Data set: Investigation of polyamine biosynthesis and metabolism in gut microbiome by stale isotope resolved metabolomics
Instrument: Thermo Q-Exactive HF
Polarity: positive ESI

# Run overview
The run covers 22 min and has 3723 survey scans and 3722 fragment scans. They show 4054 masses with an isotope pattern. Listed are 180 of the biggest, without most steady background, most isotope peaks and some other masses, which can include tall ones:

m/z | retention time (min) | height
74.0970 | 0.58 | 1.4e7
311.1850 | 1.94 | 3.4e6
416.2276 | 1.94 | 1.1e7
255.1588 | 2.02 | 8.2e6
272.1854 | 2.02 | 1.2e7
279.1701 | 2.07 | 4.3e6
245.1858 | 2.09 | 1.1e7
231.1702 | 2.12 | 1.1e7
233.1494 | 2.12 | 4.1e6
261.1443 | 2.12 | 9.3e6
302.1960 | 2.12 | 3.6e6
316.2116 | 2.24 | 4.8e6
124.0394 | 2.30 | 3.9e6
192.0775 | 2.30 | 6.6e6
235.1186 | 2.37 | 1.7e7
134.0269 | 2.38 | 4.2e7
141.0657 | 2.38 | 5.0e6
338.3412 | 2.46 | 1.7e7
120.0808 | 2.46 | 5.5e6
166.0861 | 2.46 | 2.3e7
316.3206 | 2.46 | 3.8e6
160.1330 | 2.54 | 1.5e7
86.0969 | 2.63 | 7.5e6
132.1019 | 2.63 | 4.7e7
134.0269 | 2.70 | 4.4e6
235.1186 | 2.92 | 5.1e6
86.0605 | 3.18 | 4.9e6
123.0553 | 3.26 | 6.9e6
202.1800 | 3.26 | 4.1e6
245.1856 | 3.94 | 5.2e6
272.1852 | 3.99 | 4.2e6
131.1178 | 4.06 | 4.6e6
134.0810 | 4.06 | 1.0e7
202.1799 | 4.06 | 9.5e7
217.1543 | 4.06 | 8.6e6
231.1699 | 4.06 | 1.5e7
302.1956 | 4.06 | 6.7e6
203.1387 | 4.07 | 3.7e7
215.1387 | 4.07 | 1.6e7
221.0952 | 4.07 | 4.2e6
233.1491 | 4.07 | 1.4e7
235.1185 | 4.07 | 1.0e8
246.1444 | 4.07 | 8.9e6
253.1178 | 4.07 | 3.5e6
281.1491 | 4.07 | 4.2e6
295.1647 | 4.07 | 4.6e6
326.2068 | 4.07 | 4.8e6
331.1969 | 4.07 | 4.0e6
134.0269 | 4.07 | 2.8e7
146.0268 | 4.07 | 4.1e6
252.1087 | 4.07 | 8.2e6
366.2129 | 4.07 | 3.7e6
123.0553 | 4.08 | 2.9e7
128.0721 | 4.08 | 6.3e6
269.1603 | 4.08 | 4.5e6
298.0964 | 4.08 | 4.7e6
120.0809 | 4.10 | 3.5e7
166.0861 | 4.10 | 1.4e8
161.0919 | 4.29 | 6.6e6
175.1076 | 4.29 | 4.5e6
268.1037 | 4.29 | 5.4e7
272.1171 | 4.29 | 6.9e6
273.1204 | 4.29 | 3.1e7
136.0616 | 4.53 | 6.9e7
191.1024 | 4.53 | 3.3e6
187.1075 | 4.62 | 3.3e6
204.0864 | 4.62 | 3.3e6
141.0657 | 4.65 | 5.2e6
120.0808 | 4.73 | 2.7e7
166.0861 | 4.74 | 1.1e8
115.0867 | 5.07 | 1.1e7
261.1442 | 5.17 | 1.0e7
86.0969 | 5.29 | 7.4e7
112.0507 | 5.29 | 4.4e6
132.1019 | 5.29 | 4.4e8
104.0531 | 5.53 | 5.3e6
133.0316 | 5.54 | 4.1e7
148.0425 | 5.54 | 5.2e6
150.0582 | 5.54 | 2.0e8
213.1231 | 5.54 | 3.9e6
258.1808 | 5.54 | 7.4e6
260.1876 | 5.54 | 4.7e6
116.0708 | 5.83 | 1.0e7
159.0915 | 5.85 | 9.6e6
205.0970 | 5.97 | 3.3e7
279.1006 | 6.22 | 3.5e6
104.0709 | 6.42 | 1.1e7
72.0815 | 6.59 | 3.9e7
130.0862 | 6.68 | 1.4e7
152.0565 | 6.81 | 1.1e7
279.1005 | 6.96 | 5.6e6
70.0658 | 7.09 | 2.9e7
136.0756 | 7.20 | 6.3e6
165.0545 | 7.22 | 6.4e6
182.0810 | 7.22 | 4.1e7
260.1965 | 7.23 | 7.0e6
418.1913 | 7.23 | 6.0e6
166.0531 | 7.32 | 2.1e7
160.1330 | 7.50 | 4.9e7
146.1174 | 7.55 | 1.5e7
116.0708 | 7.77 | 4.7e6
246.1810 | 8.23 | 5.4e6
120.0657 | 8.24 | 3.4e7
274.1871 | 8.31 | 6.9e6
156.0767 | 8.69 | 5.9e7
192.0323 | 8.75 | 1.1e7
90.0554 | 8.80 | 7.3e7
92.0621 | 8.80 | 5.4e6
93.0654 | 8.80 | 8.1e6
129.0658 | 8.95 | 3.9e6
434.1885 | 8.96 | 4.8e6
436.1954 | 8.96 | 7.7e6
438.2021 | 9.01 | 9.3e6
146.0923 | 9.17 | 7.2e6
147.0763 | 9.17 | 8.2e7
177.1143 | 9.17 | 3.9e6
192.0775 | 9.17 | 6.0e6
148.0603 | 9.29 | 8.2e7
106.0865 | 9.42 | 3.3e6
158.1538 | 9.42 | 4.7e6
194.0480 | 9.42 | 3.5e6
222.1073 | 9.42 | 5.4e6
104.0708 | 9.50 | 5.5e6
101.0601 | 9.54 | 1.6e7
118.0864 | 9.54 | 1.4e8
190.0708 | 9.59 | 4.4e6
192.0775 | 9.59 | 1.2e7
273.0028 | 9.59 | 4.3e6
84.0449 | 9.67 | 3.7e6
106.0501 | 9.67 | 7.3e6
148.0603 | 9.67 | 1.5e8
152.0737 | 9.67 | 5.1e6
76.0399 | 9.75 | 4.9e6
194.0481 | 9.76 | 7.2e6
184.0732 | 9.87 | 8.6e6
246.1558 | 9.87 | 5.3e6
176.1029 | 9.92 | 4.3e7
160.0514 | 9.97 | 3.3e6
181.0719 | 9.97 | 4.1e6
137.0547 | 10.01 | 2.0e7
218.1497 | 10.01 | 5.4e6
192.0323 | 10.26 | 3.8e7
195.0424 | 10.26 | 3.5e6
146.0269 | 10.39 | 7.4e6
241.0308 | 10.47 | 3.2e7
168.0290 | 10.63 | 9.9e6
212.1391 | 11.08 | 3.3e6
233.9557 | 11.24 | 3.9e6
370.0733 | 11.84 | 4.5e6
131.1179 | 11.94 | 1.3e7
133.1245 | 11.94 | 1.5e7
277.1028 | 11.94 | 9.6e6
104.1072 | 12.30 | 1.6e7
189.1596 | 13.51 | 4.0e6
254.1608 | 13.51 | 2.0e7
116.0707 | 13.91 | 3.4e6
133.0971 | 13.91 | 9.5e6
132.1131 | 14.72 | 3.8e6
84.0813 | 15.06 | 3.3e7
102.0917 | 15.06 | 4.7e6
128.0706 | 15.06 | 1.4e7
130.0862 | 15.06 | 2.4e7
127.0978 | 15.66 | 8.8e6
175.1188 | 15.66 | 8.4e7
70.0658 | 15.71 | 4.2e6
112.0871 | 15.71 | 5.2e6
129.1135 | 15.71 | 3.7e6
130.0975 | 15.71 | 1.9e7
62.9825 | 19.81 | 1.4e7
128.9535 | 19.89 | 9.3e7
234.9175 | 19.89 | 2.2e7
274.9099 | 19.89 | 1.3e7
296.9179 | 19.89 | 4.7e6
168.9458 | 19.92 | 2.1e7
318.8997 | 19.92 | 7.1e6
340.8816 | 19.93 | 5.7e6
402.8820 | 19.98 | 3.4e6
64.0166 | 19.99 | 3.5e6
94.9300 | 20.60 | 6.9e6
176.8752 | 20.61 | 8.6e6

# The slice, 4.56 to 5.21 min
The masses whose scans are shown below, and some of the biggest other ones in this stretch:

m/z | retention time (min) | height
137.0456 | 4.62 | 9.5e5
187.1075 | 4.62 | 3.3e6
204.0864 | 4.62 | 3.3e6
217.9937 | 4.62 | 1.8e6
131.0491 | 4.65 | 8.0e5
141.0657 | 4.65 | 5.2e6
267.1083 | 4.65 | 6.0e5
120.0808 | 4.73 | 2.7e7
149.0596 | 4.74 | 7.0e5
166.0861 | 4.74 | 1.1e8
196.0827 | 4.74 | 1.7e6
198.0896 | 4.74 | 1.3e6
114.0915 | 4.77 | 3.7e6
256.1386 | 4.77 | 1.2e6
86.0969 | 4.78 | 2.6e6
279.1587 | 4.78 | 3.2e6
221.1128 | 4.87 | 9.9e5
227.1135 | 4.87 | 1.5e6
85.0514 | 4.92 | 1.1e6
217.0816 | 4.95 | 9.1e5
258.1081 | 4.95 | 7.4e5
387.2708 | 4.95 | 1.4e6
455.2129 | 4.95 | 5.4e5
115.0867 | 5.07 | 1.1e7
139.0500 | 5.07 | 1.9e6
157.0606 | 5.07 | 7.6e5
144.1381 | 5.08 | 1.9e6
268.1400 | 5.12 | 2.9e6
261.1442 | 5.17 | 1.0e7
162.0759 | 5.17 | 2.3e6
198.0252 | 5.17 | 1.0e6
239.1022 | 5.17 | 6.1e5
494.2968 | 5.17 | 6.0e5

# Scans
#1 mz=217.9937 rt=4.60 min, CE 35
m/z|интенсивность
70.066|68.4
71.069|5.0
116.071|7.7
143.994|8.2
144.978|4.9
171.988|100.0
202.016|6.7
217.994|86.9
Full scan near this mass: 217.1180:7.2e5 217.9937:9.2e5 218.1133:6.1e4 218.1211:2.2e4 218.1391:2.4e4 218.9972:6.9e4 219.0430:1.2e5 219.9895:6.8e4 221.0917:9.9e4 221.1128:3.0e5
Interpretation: Mass differences fit CH2O2 to 171.988. Formula: undetermined. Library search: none.

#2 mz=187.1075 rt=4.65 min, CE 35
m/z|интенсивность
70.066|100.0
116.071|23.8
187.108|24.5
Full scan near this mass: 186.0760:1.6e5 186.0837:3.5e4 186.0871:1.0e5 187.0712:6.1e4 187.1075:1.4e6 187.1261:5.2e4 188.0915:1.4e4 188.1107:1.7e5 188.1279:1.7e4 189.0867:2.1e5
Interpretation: Tentatively Alanyl-proline, CC(N)C(=O)N1CCCC1C(=O)O or a related isomer (C8H14N2O3, [M+H]+). Class: Carboxylic acids and derivatives.

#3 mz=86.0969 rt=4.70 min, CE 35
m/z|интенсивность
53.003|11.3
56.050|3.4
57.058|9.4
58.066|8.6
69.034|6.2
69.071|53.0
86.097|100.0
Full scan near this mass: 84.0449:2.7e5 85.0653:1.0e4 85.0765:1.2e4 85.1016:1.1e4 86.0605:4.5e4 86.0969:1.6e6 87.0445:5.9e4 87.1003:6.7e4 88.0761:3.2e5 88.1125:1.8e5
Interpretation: Mass differences fit NH3 to 69.071, C2H4 to 58.066. Formula: undetermined. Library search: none.

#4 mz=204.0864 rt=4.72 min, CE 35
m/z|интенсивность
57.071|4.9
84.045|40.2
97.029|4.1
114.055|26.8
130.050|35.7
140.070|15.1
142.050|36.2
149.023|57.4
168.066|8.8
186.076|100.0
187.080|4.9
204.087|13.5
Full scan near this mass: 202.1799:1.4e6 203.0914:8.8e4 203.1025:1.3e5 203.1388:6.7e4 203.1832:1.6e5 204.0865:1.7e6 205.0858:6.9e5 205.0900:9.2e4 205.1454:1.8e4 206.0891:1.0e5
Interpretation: Mass differences fit H2O to 186.076, CH2O2 + H2O to 140.070. Likely formula C8H13NO5 ([M+H]+, ion C8H14NO5+). Class: Carboxylic acids and derivatives.
Candidates for C8H13NO5 [M+H]+, with the chance of each:
  CC(C(O)O)N1C(=O)CCC1C(=O)O (in silico) (8%)
  1-(2,3-dihydroxypropyl)-5-oxopyrrolidine-2-carboxylic acid, O=C(O)C1CCC(=O)N1CC(O)CO (6%)
  none of these (86%)

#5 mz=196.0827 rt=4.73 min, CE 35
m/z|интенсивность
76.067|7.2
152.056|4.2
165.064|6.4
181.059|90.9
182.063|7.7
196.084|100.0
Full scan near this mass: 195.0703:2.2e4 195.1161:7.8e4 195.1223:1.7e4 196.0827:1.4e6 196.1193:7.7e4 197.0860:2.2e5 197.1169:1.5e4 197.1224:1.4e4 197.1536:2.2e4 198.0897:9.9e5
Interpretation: Likely formula C7H9N5O2 ([M+H]+, ion C7H10N5O2+).

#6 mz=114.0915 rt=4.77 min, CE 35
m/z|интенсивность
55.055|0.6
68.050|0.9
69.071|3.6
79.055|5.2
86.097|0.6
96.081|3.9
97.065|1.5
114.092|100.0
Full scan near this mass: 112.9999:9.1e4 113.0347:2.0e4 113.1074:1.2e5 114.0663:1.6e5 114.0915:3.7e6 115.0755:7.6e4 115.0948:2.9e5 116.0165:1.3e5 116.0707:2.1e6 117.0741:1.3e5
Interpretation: Mass differences fit NH3 to 97.065, H2O to 96.081, H2O + NH3 to 79.055, CH3NO to 69.071. Likely Caprolactam, OC1=NCCCCC1 or a close isomer (C6H11NO, [M+H]+).
Candidates for C6H11NO [M+H]+, with the chance of each:
  Caprolactam, OC1=NCCCCC1 (36%)
  Cyclohexanone oxime, ON=C1CCCCC1 (7%)
  none of these (57%)

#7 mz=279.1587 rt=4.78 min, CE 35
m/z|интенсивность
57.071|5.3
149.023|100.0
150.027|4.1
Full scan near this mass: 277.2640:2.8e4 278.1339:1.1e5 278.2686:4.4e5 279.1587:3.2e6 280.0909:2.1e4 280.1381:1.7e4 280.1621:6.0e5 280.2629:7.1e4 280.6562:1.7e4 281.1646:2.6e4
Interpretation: Tentatively Dibutyl phthalate, CCCCOC(=O)c1ccccc1C(=O)OCCCC or a related isomer (C16H22O4, [M+H]+).

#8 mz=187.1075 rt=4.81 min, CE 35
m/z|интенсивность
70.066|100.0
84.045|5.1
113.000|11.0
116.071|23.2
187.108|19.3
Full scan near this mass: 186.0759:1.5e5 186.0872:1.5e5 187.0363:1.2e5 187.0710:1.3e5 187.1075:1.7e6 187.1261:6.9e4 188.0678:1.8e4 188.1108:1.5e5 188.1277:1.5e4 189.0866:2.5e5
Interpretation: Tentatively Alanyl-proline, CC(N)C(=O)N1CCCC1C(=O)O or a related isomer (C8H14N2O3, [M+H]+). Class: Carboxylic acids and derivatives.

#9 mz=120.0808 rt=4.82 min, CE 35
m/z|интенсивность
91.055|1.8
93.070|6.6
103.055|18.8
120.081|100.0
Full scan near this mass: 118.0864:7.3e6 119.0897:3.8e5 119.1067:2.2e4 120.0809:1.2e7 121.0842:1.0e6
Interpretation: Ion formula C8H10N+; adduct and structure open. Possibly formed in the source.

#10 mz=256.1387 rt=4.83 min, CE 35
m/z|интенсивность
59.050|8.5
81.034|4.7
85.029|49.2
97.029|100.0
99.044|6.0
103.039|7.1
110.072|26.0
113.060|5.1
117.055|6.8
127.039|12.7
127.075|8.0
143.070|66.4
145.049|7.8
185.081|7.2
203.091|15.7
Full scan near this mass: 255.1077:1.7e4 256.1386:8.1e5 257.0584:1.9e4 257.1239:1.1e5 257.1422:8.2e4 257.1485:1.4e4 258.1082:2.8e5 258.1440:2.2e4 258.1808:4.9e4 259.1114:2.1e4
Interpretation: Likely formula C9H18O7 ([M+NH4]+, ion C9H22NO7+).
Candidates for C9H18O7 [M+NH4]+, with the chance of each:
  3,4,5,6-tetrahydroxy-2-(2-hydroxypropoxy)hexanal, CC(O)COC(C=O)C(O)C(O)C(O)CO (21%)
  2,4,5,6-tetrahydroxy-3-(3-hydroxypropoxy)hexanal, O=CC(O)C(OCCCO)C(O)C(O)CO (7%)
  none of these (72%)

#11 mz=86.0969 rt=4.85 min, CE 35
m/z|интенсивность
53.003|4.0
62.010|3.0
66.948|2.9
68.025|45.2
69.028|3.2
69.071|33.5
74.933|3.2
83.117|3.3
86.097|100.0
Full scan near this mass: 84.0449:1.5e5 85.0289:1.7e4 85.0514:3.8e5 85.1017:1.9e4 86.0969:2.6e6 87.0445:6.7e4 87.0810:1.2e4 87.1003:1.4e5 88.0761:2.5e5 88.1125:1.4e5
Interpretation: Mass differences fit NH3 to 69.071. Ion formula probably C5H12N+.

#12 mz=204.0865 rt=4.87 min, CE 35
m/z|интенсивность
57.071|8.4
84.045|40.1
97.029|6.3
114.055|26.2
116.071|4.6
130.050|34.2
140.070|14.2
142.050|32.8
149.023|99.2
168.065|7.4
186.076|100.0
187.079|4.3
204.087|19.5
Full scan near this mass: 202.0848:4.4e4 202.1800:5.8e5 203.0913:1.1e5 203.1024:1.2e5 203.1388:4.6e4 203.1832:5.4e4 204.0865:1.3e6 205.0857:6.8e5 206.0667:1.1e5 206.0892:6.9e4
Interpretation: Mass differences fit H2O to 186.076, CH2O2 + H2O to 140.070. Likely formula C8H13NO5 ([M+H]+, ion C8H14NO5+).
Candidates for C8H13NO5 [M+H]+, with the chance of each:
  CC(C(O)O)N1C(=O)CCC1C(=O)O (in silico) (8%)
  1-(2,3-dihydroxypropyl)-5-oxopyrrolidine-2-carboxylic acid, O=C(O)C1CCC(=O)N1CC(O)CO (6%)
  none of these (86%)

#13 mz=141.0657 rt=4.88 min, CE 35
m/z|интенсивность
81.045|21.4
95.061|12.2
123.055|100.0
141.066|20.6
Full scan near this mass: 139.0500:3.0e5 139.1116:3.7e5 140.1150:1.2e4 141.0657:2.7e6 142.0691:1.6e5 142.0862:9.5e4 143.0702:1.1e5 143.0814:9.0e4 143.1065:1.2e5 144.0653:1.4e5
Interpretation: Likely formula C6H8N2O2 ([M+H]+, ion C6H9N2O2+).
Candidates for C6H8N2O2 [M+H]+, with the chance of each:
  imidazole propionate, O=C(O)CCc1c[nH]cn1 (32%)
  2-(1,2-dihydropyrazin-2-yl)acetic acid, O=C(O)CC1C=NC=CN1 (5%)
  none of these (63%)

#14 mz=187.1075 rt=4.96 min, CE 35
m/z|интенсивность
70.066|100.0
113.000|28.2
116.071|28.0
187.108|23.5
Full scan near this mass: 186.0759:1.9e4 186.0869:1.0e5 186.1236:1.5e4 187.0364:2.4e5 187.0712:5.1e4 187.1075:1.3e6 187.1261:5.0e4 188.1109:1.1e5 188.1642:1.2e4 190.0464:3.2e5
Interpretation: Tentatively Alanyl-proline, CC(N)C(=O)N1CCCC1C(=O)O or a related isomer (C8H14N2O3, [M+H]+). Class: Carboxylic acids and derivatives.

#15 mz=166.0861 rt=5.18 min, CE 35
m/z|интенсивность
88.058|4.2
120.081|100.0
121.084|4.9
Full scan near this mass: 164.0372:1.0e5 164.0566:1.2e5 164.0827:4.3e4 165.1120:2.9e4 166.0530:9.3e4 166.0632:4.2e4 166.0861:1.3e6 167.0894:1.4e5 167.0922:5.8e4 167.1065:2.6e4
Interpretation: Mass differences fit CH2O2 to 120.081. Tentatively Phenylalanine, NC(Cc1ccccc1)C(=O)O or a related isomer (C9H11NO2, [M+H]+). Class: Carboxylic acids and derivatives.
Candidates for C9H11NO2 [M+H]+, with the chance of each:
  Phenylalanine, NC(Cc1ccccc1)C(=O)O (46%)
  none of these (54%)

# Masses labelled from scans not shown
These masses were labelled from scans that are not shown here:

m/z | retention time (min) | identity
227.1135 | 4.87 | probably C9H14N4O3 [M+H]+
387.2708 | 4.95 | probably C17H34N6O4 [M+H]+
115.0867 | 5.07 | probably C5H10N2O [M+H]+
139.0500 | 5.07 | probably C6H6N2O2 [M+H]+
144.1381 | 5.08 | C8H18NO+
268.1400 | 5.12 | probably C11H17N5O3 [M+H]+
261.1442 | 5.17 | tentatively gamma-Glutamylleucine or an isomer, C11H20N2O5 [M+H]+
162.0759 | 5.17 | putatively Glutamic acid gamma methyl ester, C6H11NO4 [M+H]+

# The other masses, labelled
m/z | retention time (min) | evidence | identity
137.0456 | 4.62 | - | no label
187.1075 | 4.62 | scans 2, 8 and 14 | tentatively Alanyl-proline or an isomer, C8H14N2O3 [M+H]+
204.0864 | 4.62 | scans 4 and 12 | probably C8H13NO5 [M+H]+
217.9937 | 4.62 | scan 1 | no label
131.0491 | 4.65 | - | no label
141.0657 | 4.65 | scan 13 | probably C6H8N2O2 [M+H]+
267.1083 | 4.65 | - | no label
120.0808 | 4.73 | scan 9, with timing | C8H10N+, probably an in-source fragment of the molecule that gives 166.0861 (tentatively Phenylalanine or an isomer)
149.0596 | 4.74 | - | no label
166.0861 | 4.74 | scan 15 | tentatively Phenylalanine or an isomer, C9H11NO2 [M+H]+
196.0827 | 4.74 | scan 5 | probably C7H9N5O2 [M+H]+
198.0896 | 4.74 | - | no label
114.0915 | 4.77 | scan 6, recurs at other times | likely Caprolactam or an isomer, C6H11NO [M+H]+, usually a lab contaminant (perhaps background, or a peak's tail)
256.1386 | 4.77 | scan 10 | probably C9H18O7 [M+NH4]+
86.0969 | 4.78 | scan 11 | tentatively C5H12N+
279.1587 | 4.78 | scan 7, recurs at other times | tentatively Dibutyl phthalate or an isomer, C16H22O4 [M+H]+, usually a lab contaminant (perhaps background, or a peak's tail)
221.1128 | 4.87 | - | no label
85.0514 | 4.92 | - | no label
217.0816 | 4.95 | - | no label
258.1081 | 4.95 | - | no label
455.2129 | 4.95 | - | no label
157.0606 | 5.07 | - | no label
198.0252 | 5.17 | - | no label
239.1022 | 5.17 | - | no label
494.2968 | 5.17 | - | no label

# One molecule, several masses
- At 4.74 min, 2 masses probably come from one molecule, tentatively Phenylalanine or an isomer (C9H11NO2): 166.0861 [M+H]+ and 120.0808 fragment.